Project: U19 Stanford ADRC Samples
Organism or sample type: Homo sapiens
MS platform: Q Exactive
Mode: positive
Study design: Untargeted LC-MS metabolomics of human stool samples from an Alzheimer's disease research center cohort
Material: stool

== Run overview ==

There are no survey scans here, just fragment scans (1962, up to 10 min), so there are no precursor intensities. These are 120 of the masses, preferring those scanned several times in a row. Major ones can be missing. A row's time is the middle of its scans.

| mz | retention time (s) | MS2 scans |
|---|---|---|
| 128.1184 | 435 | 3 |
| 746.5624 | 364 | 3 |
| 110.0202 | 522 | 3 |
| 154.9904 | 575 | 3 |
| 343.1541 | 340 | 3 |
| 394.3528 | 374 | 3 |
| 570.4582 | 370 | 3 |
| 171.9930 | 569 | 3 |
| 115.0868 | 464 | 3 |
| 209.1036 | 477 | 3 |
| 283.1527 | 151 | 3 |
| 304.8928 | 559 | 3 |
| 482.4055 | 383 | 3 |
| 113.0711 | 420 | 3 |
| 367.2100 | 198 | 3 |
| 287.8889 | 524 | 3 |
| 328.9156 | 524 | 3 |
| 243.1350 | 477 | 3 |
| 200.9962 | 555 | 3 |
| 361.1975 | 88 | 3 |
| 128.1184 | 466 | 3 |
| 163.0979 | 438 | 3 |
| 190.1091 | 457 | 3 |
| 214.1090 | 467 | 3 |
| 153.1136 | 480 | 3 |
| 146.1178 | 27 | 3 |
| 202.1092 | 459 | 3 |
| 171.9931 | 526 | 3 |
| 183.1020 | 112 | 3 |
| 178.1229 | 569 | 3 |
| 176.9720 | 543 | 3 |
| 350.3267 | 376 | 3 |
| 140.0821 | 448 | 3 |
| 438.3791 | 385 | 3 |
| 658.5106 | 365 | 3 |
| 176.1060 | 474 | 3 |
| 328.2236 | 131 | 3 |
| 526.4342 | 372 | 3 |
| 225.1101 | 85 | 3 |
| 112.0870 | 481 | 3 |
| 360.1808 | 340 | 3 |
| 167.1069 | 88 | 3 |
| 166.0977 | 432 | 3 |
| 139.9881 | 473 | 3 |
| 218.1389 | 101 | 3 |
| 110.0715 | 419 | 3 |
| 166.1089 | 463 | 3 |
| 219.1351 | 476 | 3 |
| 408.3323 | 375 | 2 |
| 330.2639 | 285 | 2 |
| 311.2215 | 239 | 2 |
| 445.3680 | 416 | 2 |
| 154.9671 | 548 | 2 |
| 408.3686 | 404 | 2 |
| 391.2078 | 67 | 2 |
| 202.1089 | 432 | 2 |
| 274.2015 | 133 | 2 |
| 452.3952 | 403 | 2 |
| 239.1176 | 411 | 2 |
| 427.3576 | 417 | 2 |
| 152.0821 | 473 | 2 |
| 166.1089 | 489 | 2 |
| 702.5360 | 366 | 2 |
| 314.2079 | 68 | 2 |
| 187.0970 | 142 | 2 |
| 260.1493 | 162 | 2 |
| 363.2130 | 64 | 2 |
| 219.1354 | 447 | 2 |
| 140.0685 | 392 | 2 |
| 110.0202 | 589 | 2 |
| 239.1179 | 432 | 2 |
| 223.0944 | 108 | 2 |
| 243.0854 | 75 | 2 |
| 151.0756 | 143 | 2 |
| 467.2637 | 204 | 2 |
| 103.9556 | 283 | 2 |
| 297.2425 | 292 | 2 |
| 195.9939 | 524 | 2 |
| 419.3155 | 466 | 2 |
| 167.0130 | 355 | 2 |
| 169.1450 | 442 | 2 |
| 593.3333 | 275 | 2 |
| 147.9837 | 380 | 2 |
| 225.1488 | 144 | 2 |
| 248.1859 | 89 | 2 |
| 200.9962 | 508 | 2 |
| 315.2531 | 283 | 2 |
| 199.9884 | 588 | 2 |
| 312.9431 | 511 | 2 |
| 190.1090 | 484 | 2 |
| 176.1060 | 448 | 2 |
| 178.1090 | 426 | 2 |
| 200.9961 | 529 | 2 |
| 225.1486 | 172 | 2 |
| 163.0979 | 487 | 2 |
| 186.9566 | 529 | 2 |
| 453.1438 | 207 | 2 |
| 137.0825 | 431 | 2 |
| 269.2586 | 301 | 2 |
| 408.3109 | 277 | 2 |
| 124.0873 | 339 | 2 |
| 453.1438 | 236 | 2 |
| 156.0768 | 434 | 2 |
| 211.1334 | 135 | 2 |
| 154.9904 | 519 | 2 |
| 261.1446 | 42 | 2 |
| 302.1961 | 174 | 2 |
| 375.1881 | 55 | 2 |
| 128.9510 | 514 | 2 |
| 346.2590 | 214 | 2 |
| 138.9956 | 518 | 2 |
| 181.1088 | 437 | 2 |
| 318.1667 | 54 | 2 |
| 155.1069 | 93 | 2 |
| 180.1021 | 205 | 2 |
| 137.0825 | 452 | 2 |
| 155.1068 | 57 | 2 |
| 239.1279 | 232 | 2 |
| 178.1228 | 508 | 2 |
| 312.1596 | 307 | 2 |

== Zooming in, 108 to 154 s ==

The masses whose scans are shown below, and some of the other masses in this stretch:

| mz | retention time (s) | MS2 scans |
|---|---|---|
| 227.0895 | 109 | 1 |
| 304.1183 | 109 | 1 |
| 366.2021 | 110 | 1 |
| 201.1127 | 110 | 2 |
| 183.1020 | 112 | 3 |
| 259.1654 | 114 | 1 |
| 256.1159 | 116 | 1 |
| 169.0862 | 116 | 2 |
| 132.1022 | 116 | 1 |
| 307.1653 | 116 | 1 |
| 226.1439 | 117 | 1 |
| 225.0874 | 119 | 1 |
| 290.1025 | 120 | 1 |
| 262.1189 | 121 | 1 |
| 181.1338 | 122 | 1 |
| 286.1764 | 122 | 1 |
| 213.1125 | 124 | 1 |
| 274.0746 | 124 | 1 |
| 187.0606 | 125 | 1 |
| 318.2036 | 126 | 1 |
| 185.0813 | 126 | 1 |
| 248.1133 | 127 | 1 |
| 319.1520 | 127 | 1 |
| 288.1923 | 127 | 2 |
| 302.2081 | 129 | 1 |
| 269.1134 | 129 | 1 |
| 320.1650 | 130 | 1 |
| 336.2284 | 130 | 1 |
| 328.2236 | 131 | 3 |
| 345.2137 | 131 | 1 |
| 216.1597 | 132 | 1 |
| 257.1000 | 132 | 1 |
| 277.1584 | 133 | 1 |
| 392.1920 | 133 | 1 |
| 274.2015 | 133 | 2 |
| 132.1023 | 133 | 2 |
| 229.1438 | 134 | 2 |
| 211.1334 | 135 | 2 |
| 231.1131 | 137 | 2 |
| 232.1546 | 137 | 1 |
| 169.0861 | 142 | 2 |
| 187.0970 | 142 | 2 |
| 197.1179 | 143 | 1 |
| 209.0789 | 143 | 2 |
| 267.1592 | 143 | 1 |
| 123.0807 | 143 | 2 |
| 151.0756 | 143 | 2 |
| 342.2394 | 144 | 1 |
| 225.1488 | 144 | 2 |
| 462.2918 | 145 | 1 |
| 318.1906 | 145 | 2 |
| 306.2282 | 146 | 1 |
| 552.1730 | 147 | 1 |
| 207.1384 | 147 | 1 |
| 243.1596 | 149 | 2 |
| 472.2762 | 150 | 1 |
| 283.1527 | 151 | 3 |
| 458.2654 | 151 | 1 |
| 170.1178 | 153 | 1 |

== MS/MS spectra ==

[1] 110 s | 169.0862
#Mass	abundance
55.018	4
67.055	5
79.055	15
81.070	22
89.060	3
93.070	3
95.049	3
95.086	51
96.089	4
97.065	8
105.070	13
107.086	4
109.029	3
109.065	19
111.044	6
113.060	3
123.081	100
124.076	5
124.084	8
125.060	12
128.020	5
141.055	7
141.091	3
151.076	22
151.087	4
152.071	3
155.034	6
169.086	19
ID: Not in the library, but it fragments like Terrein (CCCC1CC(=O)C(=O)C1=O) offset by +14.0157 = +CH2. Likely C9H12O3, observed as [M+H]+. Treat the relationship as a lead only.
Assigned peaks: 55.018 = C3H3O+; 67.055 = C5H7+; 79.055 = C6H7+ loss of C3H6O3; 81.070 = C6H9+ loss of C3H4O3; 93.070 = C7H9+ loss of C2H4O3; 95.049 = C6H7O+ loss of C3H6O2; 95.086 = C7H11+ loss of C2H2O3; 97.065 = C6H9O+ loss of C3H4O2; 105.070 = C8H9+ loss of CH2O2 + H2O; 107.086 = C8H11+ loss of CH2O3; 109.029 = C6H5O2+ loss of C3H8O; 109.065 = C7H9O+ loss of C2H4O2; 111.044 = C6H7O2+ loss of C3H6O; 123.081 = C8H11O+ loss of CH2O2; 125.060 = C7H9O2+ loss of C2H4O; 141.091 = C8H13O2+ loss of CO; 151.076 = C9H11O2+ loss of H2O; 169.086 = C9H13O3+ (precursor)

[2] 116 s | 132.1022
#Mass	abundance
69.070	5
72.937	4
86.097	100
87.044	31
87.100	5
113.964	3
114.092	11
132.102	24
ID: C6H14NO2+; most likely C6H13NO2 as [M+H]+. No structure assigned. Estimated probability 0.95.
Assigned peaks: 69.070 = C5H9+ loss of CH5NO2; 86.097 = C5H12N+ loss of CH2O2; 87.044 = C4H7O2+ loss of C2H7N; 114.092 = C6H12NO+ loss of H2O; 132.102 = C6H14NO2+ (precursor)
Candidates for C6H13NO2 [M+H]+, with the chance of each: 0.11 Leucine, CC(C)CC(N)C(=O)O; 0.04 Isoleucine, CCC(C)C(N)C(=O)O; 0.85 none of these

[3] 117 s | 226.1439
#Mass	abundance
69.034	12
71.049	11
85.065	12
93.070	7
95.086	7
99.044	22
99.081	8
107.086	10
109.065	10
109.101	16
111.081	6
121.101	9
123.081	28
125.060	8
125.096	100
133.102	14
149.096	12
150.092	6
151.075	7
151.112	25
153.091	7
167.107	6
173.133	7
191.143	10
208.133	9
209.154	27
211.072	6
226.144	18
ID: The ion is C12H20NO3+. Estimated probability 0.99.
Assigned peaks: 69.034 = C4H5O+; 71.049 = C4H7O+; 85.065 = C5H9O+; 93.070 = C7H9+; 95.086 = C7H11+; 99.044 = C5H7O2+; 99.081 = C6H11O+; 107.086 = C8H11+; 109.065 = C7H9O+; 109.101 = C8H13+; 111.081 = C7H11O+; 121.101 = C9H13+; 123.081 = C8H11O+; 125.060 = C7H9O2+; 125.096 = C8H13O+; 133.102 = C10H13+ loss of C2H7NO3; 149.096 = C10H13O+ loss of C2H7NO2; 150.092 = C9H12NO+ loss of C3H8O2; 151.075 = C9H11O2+ loss of C3H9NO; 151.112 = C10H15O+ loss of C2H5NO2; 153.091 = C9H13O2+ loss of C3H7NO; 167.107 = C10H15O2+ loss of C2H5NO; 208.133 = C12H18NO2+ loss of H2O; 226.144 = C12H20NO3+ (precursor)

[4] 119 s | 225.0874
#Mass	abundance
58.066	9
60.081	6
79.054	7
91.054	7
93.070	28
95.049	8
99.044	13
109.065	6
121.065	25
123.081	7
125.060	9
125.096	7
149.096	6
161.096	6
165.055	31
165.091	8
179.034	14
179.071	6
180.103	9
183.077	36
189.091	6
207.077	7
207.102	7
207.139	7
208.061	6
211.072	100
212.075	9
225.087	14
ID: Tentative composition C10H13N2O4+. Estimated probability 0.67.
Assigned peaks: 58.066 = C3H8N+; 79.054 = C6H7+; 91.054 = C7H7+; 93.070 = C7H9+; 95.049 = C6H7O+; 99.044 = C5H7O2+; 109.065 = C7H9O+; 121.065 = C8H9O+; 123.081 = C8H11O+; 125.060 = C7H9O2+; 125.096 = C8H13O+ loss of C2N2O3; 165.055 = C9H9O3+ loss of CH4N2O; 179.034 = C9H7O4+ loss of CH6N2; 183.077 = C8H11N2O3+ loss of C2H2O; 207.077 = C10H11N2O3+ loss of H2O; 208.061 = C10H10NO4+ loss of NH3; 211.072 = C9H11N2O4+ loss of CH2; 225.087 = C10H13N2O4+ (precursor)

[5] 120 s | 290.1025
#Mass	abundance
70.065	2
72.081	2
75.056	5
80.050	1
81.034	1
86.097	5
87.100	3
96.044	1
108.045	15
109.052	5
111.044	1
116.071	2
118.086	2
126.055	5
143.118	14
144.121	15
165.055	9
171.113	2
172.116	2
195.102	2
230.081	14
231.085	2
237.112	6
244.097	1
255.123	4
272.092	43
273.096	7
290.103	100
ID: The ion is C15H16NO5+. Estimated probability 0.98.
Assigned peaks: 72.081 = C4H10N+; 108.045 = C6H6NO+; 109.052 = C6H7NO+•; 116.071 = C5H10NO2+; 126.055 = C6H8NO2+; 165.055 = C9H9O3+; 230.081 = C13H12NO3+ loss of C2H4O2; 272.092 = C15H14NO4+ loss of H2O; 290.103 = C15H16NO5+ (precursor)

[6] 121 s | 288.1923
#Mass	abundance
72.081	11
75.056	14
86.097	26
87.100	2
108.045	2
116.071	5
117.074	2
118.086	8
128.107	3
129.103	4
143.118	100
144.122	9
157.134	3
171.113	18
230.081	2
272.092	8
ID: C13H26N3O4+; most likely C13H25N3O4 as [M+H]+. No structure assigned. Estimated probability 0.97.
Assigned peaks: 72.081 = C4H10N+; 75.056 = C2H7N2O+; 86.097 = C5H12N+; 116.071 = C5H10NO2+; 118.086 = C5H12NO2+; 143.118 = C7H15N2O+; 171.113 = C8H15N2O2+
Candidates for C13H25N3O4 [M+H]+, with the chance of each: 0.23 Gly-Ile-Val, CCC(C)C(NC(=O)CN)C(=O)NC(C(=O)O)C(C)C; 0.07 Gly-Leu-Val, CC(C)CC(NC(=O)CN)C(=O)NC(C(=O)O)C(C)C; 0.70 none of these

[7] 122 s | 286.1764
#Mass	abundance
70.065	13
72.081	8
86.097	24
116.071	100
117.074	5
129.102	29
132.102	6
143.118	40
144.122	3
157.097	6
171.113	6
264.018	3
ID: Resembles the [M+H]+ spectrum of Leucylproline (CC(C)CC(N)C(=O)N1CCCC1C(=O)O, m/z 229.1547); the precursor differs by +C2H3NO. Ion C13H24N3O4+, neutral C13H23N3O4. The link is tentative.
Assigned peaks: 70.065 = C4H8N+; 72.081 = C4H10N+; 86.097 = C5H12N+; 116.071 = C5H10NO2+; 129.102 = C6H13N2O+; 132.102 = C6H14NO2+; 143.118 = C7H15N2O+

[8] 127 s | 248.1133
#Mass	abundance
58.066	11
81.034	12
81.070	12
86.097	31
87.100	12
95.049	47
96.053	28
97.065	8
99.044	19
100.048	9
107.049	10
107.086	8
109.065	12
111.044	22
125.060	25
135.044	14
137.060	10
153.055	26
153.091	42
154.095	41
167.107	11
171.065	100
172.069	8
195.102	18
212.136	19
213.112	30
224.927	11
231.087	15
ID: The ion is C10H18NO6+. Estimated probability 0.95.
Assigned peaks: 81.034 = C5H5O+; 81.070 = C6H9+; 95.049 = C6H7O+; 97.065 = C6H9O+; 99.044 = C5H7O2+; 107.049 = C7H7O+; 107.086 = C8H11+; 109.065 = C7H9O+; 111.044 = C6H7O2+; 125.060 = C7H9O2+; 135.044 = C8H7O2+; 137.060 = C8H9O2+; 153.055 = C8H9O3+; 153.091 = C9H13O2+ loss of CH5NO4; 171.065 = C8H11O4+ loss of C2H7NO2; 231.087 = C10H15O6+ loss of NH3

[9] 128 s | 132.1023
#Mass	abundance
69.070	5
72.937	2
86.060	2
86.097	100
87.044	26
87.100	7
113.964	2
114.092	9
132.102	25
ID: C6H14NO2+; most likely C6H13NO2 as [M+H]+. No structure assigned. Estimated probability 0.95. Class: Carboxylic acids and derivatives.
Assigned peaks: 69.070 = C5H9+ loss of CH5NO2; 86.097 = C5H12N+ loss of CH2O2; 87.044 = C4H7O2+ loss of C2H7N; 114.092 = C6H12NO+ loss of H2O; 132.102 = C6H14NO2+ (precursor)
Candidates for C6H13NO2 [M+H]+, with the chance of each: 0.11 Leucine, CC(C)CC(N)C(=O)O; 0.04 Isoleucine, CCC(C)C(N)C(=O)O; 0.85 none of these

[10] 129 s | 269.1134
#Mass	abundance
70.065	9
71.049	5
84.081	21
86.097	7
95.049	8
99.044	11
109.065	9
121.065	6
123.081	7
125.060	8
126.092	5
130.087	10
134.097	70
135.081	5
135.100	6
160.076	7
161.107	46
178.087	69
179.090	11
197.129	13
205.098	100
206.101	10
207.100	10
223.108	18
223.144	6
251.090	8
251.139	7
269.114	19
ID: C12H17N2O5+; most likely C12H16N2O5 as [M+H]+. No structure assigned. Estimated probability 0.95. Class: Carboxylic acids and derivatives.
Assigned peaks: 70.065 = C4H8N+; 71.049 = C4H7O+; 84.081 = C5H10N+; 86.097 = C5H12N+; 95.049 = C6H7O+; 99.044 = C5H7O2+; 109.065 = C7H9O+; 121.065 = C8H9O+; 123.081 = C8H11O+; 125.060 = C7H9O2+; 126.092 = C7H12NO+; 130.087 = C6H12NO2+; 134.097 = C9H12N+; 135.081 = C9H11O+; 160.076 = C10H10NO+; 161.107 = C10H13N2+; 178.087 = C10H12NO2+ loss of C2H5NO3; 197.129 = C10H17N2O2+ loss of C2O3; 205.098 = C11H13N2O2+ loss of CH2O2 + H2O; 223.108 = C11H15N2O3+ loss of CH2O2; 269.114 = C12H17N2O5+ (precursor)
Candidates for C12H16N2O5 [M+H]+, with the chance of each: 0.18 NC(CCCCn1c(C=O)ccc1C(=O)O)C(=O)O (in silico); 0.82 none of these

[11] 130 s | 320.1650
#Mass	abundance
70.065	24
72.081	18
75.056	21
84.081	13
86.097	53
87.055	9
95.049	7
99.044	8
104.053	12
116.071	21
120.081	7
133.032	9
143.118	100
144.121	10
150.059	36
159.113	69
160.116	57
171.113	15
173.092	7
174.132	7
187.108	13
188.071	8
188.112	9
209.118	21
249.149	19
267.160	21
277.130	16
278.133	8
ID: C13H26N3O4S+; most likely C13H25N3O4S as [M+H]+. No structure assigned. Estimated probability 0.94.
Assigned peaks: 70.065 = C4H8N+; 72.081 = C4H10N+; 75.056 = C2H7N2O+; 84.081 = C5H10N+; 86.097 = C5H12N+; 87.055 = C3H7N2O+; 95.049 = C6H7O+; 99.044 = C5H7O2+; 104.053 = C4H10NS+; 116.071 = C5H10NO2+; 120.081 = C8H10N+; 133.032 = C5H9O2S+; 143.118 = C7H15N2O+; 150.059 = C5H12NO2S+; 159.113 = C7H15N2O2+; 160.116 = C8H18NS+; 171.113 = C8H15N2O2+; 173.092 = C7H13N2O3+; 174.132 = C9H20NS+; 187.108 = C8H15N2O3+; 188.112 = C9H18NOS+; 209.118 = C12H17O3+; 249.149 = C13H19N3O2+•
Candidates for C13H25N3O4S [M+H]+, with the chance of each: 0.17 Gly-Ile-Met, CCC(C)C(NC(=O)CN)C(=O)NC(CCSC)C(=O)O; 0.83 none of these

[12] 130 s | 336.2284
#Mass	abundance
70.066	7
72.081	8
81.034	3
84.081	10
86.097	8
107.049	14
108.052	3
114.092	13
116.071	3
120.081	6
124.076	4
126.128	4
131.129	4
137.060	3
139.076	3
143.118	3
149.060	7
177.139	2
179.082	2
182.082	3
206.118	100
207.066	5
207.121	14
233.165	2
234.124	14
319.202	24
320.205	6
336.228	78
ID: C18H30N3O3+; most likely C18H29N3O3 as [M+H]+. No structure assigned. Estimated probability 0.90.
Assigned peaks: 70.066 = C4H8N+; 72.081 = C4H10N+; 84.081 = C5H10N+; 86.097 = C5H12N+; 107.049 = C7H7O+; 114.092 = C6H12NO+; 120.081 = C8H10N+; 124.076 = C7H10NO+; 149.060 = C9H9O2+; 206.118 = C12H16NO2+; 234.124 = C12H16N3O2+; 319.202 = C18H27N2O3+ loss of NH3; 336.228 = C18H30N3O3+ (precursor)
Candidates for C18H29N3O3 [M+H]+, with the chance of each: 0.20 CC(=O)NCCCCNCCCNC(=O)CCc1ccc(O)cc1 (in silico); 0.80 none of these

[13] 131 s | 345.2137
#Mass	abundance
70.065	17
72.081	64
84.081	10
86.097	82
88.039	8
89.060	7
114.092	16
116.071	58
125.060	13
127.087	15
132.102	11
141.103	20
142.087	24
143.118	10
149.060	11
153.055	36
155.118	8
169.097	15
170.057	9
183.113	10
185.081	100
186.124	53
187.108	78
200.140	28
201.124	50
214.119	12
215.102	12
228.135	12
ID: C15H29N4O5+; most likely C15H28N4O5 as [M+H]+. No structure assigned. Estimated probability 0.91.
Assigned peaks: 70.065 = C4H8N+; 72.081 = C4H10N+; 84.081 = C5H10N+; 86.097 = C5H12N+; 88.039 = C3H6NO2+; 89.060 = C4H9O2+; 114.092 = C6H12NO+; 116.071 = C5H10NO2+; 125.060 = C7H9O2+; 127.087 = C6H11N2O+; 132.102 = C6H14NO2+; 141.103 = C7H13N2O+; 142.087 = C7H12NO2+; 143.118 = C7H15N2O+; 149.060 = C9H9O2+; 153.055 = C8H9O3+; 155.118 = C8H15N2O+; 169.097 = C8H13N2O2+; 183.113 = C9H15N2O2+; 185.081 = C9H13O4+; 186.124 = C8H16N3O2+; 187.108 = C8H15N2O3+; 200.140 = C9H18N3O2+; 201.124 = C9H17N2O3+; 214.119 = C9H16N3O3+; 215.102 = C9H15N2O4+; 228.135 = C10H18N3O3+

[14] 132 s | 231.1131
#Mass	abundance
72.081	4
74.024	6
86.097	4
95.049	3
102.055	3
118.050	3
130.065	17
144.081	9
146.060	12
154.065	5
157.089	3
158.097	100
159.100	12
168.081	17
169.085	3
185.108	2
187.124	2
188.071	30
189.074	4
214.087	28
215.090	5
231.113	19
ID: Neutral formula C13H14N2O2 ([M+H]+); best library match Tetrahydroharman-3-carboxylic acid, SMILES C1c2c([nH]c3ccccc23)C(C)NC1C(=O)O.
Assigned peaks: 74.024 = C2H4NO2+; 102.055 = C4H8NO2+; 130.065 = C9H8N+ indolylmethyl (quinolinium); 144.081 = C10H10N+ loss of C3H5NO2; 146.060 = C9H8NO+ loss of C4H7NO; 154.065 = C11H8N+ loss of C2H7NO2; 158.097 = C11H12N+ loss of C2H3NO2; 168.081 = C12H10N+ loss of CH5NO2; 185.108 = C12H13N2+ loss of CH2O2; 187.124 = C12H15N2+ loss of CO2; 188.071 = C11H10NO2+ loss of C2H5N; 214.087 = C13H12NO2+ loss of NH3; 231.113 = C13H15N2O2+ (precursor)

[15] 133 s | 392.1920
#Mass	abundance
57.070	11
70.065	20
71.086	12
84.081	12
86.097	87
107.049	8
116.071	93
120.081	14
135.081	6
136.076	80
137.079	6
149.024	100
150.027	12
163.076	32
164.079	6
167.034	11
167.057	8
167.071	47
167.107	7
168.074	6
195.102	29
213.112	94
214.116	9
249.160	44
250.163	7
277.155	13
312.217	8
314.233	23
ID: The ion is C17H30NO9+. Estimated probability 0.98.
Assigned peaks: 57.070 = C4H9+; 71.086 = C5H11+; 107.049 = C7H7O+; 135.081 = C9H11O+; 149.024 = C8H5O3+; 163.076 = C10H11O2+; 167.034 = C8H7O4+; 167.071 = C9H11O3+; 167.107 = C10H15O2+; 195.102 = C11H15O3+; 213.112 = C11H17O4+

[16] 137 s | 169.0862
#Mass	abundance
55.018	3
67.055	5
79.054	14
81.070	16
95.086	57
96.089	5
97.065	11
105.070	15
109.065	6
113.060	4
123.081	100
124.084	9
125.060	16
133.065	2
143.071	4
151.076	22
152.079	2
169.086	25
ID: Level 3: related to the [M+H]+ ion of Terrein, CCCC1CC(=O)C(=O)C1=O, with +CH2 (+14.0157 Da). Likely C9H12O3, observed as [M+H]+. Suggests one more CH2 (methylated form or homolog). The formula is firmer than the structure.
Assigned peaks: 55.018 = C3H3O+; 67.055 = C5H7+; 79.054 = C6H7+ loss of C3H6O3; 81.070 = C6H9+ loss of C3H4O3; 95.086 = C7H11+ loss of C2H2O3; 97.065 = C6H9O+ loss of C3H4O2; 105.070 = C8H9+ loss of CH2O2 + H2O; 109.065 = C7H9O+ loss of C2H4O2; 123.081 = C8H11O+ loss of CH2O2; 125.060 = C7H9O2+ loss of C2H4O; 133.065 = C9H9O+ loss of 2 H2O; 151.076 = C9H11O2+ loss of H2O; 169.086 = C9H13O3+ (precursor)

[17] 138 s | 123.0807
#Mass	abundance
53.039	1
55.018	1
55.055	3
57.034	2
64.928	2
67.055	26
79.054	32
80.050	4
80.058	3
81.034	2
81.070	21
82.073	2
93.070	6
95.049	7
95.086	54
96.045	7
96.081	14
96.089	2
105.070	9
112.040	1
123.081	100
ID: The ion is C8H11O+. Estimated probability 1.00.
Assigned peaks: 55.055 = C4H7+ loss of C4H4O; 67.055 = C5H7+ loss of C3H4O; 79.054 = C6H7+ loss of C2H4O; 81.070 = C6H9+ loss of C2H2O; 93.070 = C7H9+ loss of CH2O; 95.049 = C6H7O+ loss of C2H4; 95.086 = C7H11+ loss of CO; 105.070 = C8H9+ loss of H2O; 123.081 = C8H11O+ (precursor)

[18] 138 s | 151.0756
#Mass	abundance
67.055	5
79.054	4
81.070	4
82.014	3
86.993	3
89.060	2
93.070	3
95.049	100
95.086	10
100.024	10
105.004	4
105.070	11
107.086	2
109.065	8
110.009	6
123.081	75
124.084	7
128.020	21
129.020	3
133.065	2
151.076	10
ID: Appears at about the same time as scan 16, and the two masses fit one molecule, C9H12O3, as [M+H]+ there and [M+H-H2O]+ here. So this ion is probably C9H11O2+.
Assigned peaks: 67.055 = C5H7+ loss of C4H4O2; 95.049 = C6H7O+ loss of C3H4O; 95.086 = C7H11+ loss of C2O2; 105.070 = C8H9+ loss of CH2O2; 109.065 = C7H9O+ loss of C2H2O; 123.081 = C8H11O+ loss of CO; 151.076 = C9H11O2+ (precursor)

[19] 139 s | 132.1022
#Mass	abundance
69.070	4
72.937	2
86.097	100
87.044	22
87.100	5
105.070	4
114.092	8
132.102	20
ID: The ion is C6H14NO2+. Estimated probability 1.00.
Assigned peaks: 69.070 = C5H9+ loss of CH5NO2; 86.097 = C5H12N+ loss of CH2O2; 87.044 = C4H7O2+ loss of C2H7N; 114.092 = C6H12NO+ loss of H2O; 132.102 = C6H14NO2+ (precursor)

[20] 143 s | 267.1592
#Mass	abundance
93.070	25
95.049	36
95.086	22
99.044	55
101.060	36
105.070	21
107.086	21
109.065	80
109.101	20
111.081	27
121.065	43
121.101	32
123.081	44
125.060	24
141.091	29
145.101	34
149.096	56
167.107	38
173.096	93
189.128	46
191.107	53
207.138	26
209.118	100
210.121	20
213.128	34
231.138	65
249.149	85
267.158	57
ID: The ion is C15H23O4+. Estimated probability 1.00.
Assigned peaks: 93.070 = C7H9+; 95.049 = C6H7O+; 95.086 = C7H11+; 99.044 = C5H7O2+; 101.060 = C5H9O2+; 105.070 = C8H9+; 107.086 = C8H11+; 109.065 = C7H9O+; 109.101 = C8H13+; 111.081 = C7H11O+; 121.065 = C8H9O+; 121.101 = C9H13+; 123.081 = C8H11O+; 125.060 = C7H9O2+; 141.091 = C8H13O2+; 145.101 = C11H13+; 149.096 = C10H13O+; 167.107 = C10H15O2+; 173.096 = C12H13O+; 189.128 = C13H17O+ loss of C2H6O3; 191.107 = C12H15O2+ loss of C3H8O2; 207.138 = C13H19O2+ loss of C2H4O2; 209.118 = C12H17O3+ loss of C3H6O; 213.128 = C15H17O+ loss of 3 H2O; 231.138 = C15H19O2+ loss of 2 H2O; 249.149 = C15H21O3+ loss of H2O; 267.158 = C15H23O4+ (precursor)

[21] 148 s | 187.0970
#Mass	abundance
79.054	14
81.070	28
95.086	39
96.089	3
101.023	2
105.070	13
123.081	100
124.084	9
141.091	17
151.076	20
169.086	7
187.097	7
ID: The ion is C9H15O4+. May be an in-source fragment. Estimated probability 1.00.
Assigned peaks: 79.054 = C6H7+; 81.070 = C6H9+; 95.086 = C7H11+ loss of C2H4O4; 105.070 = C8H9+; 123.081 = C8H11O+ loss of CH2O2 + H2O; 141.091 = C8H13O2+ loss of CH2O2; 151.076 = C9H11O2+ loss of 2 H2O; 169.086 = C9H13O3+ loss of H2O; 187.097 = C9H15O4+ (precursor)

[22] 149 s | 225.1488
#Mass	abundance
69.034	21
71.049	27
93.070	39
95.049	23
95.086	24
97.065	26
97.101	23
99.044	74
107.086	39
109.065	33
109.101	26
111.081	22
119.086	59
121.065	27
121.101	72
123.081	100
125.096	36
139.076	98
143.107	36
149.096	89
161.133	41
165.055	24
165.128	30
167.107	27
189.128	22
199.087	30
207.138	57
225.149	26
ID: The ion is C13H21O3+. Estimated probability 1.00.
Assigned peaks: 69.034 = C4H5O+; 71.049 = C4H7O+; 93.070 = C7H9+; 95.049 = C6H7O+; 95.086 = C7H11+; 97.065 = C6H9O+; 97.101 = C7H13+; 99.044 = C5H7O2+; 107.086 = C8H11+; 109.065 = C7H9O+; 109.101 = C8H13+; 111.081 = C7H11O+; 119.086 = C9H11+; 121.065 = C8H9O+; 121.101 = C9H13+; 123.081 = C8H11O+; 125.096 = C8H13O+; 139.076 = C8H11O2+ loss of C5H10O; 143.107 = C8H15O2+ loss of C5H6O; 149.096 = C10H13O+ loss of C3H8O2; 161.133 = C12H17+ loss of CH2O2 + H2O; 165.128 = C11H17O+ loss of C2H4O2; 167.107 = C10H15O2+ loss of C3H6O; 189.128 = C13H17O+ loss of 2 H2O; 207.138 = C13H19O2+ loss of H2O; 225.149 = C13H21O3+ (precursor)

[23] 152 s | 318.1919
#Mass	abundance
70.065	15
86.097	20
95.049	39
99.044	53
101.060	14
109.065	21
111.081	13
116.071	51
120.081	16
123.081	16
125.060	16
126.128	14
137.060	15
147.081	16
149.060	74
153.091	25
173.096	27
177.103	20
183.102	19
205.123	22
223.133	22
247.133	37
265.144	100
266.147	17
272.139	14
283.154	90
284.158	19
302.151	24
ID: The ion is C15H28NO6+. Estimated probability 0.99.
Assigned peaks: 95.049 = C6H7O+; 99.044 = C5H7O2+; 101.060 = C5H9O2+; 109.065 = C7H9O+; 111.081 = C7H11O+; 123.081 = C8H11O+; 125.060 = C7H9O2+; 137.060 = C8H9O2+; 147.081 = C10H11O+; 149.060 = C9H9O2+; 153.091 = C9H13O2+; 173.096 = C12H13O+; 183.102 = C10H15O3+; 205.123 = C13H17O2+; 223.133 = C13H19O3+; 247.133 = C15H19O3+; 265.144 = C15H21O4+ loss of 2 H2O + NH3; 283.154 = C15H23O5+ loss of H2O + NH3

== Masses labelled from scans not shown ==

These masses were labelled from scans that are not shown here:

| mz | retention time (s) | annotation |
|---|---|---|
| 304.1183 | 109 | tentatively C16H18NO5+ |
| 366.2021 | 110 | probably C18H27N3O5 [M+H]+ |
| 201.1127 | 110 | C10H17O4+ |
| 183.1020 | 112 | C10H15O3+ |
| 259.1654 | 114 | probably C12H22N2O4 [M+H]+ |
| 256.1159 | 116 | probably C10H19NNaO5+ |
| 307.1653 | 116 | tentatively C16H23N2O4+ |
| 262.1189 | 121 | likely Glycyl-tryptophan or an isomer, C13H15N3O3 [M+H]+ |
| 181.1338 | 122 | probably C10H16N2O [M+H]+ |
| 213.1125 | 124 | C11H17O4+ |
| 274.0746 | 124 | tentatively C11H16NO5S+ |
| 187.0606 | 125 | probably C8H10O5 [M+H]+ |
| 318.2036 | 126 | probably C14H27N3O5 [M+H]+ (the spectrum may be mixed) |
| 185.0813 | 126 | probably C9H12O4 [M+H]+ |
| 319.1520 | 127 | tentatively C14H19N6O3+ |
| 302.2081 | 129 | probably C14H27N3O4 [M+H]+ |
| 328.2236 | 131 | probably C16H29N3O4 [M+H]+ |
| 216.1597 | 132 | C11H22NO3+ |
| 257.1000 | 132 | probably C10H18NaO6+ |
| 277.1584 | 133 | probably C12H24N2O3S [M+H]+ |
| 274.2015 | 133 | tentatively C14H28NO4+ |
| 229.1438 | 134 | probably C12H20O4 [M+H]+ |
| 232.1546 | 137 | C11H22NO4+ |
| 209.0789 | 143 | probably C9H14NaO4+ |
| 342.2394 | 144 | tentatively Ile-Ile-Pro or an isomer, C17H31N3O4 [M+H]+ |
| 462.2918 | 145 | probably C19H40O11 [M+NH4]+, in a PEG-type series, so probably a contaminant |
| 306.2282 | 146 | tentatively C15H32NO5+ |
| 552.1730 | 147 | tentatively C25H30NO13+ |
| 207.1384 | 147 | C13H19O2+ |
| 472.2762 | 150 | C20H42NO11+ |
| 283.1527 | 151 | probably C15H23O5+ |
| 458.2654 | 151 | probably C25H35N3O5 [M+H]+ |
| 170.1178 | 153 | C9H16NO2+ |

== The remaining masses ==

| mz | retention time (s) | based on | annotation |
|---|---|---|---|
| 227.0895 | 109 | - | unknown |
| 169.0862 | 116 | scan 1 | probably C9H12O3 [M+H]+ |
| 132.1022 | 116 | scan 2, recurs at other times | probably C6H13NO2 [M+H]+ (perhaps background, or a peak's tail) |
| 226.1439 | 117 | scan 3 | C12H20NO3+ |
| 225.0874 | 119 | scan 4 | tentatively C10H13N2O4+ |
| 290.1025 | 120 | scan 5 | C15H16NO5+ |
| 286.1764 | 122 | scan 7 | probably C13H23N3O4 [M+H]+ |
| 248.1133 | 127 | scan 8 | C10H18NO6+ |
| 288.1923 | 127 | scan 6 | probably C13H25N3O4 [M+H]+ |
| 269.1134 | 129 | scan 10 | probably C12H16N2O5 [M+H]+ |
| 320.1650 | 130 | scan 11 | probably C13H25N3O4S [M+H]+ |
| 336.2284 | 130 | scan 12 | probably C18H29N3O3 [M+H]+ |
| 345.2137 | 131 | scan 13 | probably C15H28N4O5 [M+H]+ |
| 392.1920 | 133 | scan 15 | C17H30NO9+ |
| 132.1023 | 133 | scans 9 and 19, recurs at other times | probably C6H13NO2 [M+H]+ (perhaps background, or a peak's tail) |
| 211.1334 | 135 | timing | probably [M+H-H2O]+ of the molecule that gives 229.1438 (C12H20O4) |
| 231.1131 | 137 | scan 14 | putatively Tetrahydroharman-3-carboxylic acid, C13H14N2O2 [M+H]+ |
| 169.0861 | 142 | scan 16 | probably C9H12O3 [M+H]+ |
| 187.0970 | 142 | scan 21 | C9H15O4+ |
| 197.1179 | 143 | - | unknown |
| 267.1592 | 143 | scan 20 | C15H23O4+ |
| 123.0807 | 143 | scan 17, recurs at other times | C8H11O+ (perhaps background, or a peak's tail) |
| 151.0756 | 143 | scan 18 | C9H11O2+ |
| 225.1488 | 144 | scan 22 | C13H21O3+ |
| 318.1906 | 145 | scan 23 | C15H28NO6+ |
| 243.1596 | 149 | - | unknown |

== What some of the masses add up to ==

- At 134 s, 2 masses probably come from one molecule, C12H20O4: 229.1438 [M+H]+ and 211.1334 [M+H-H2O]+.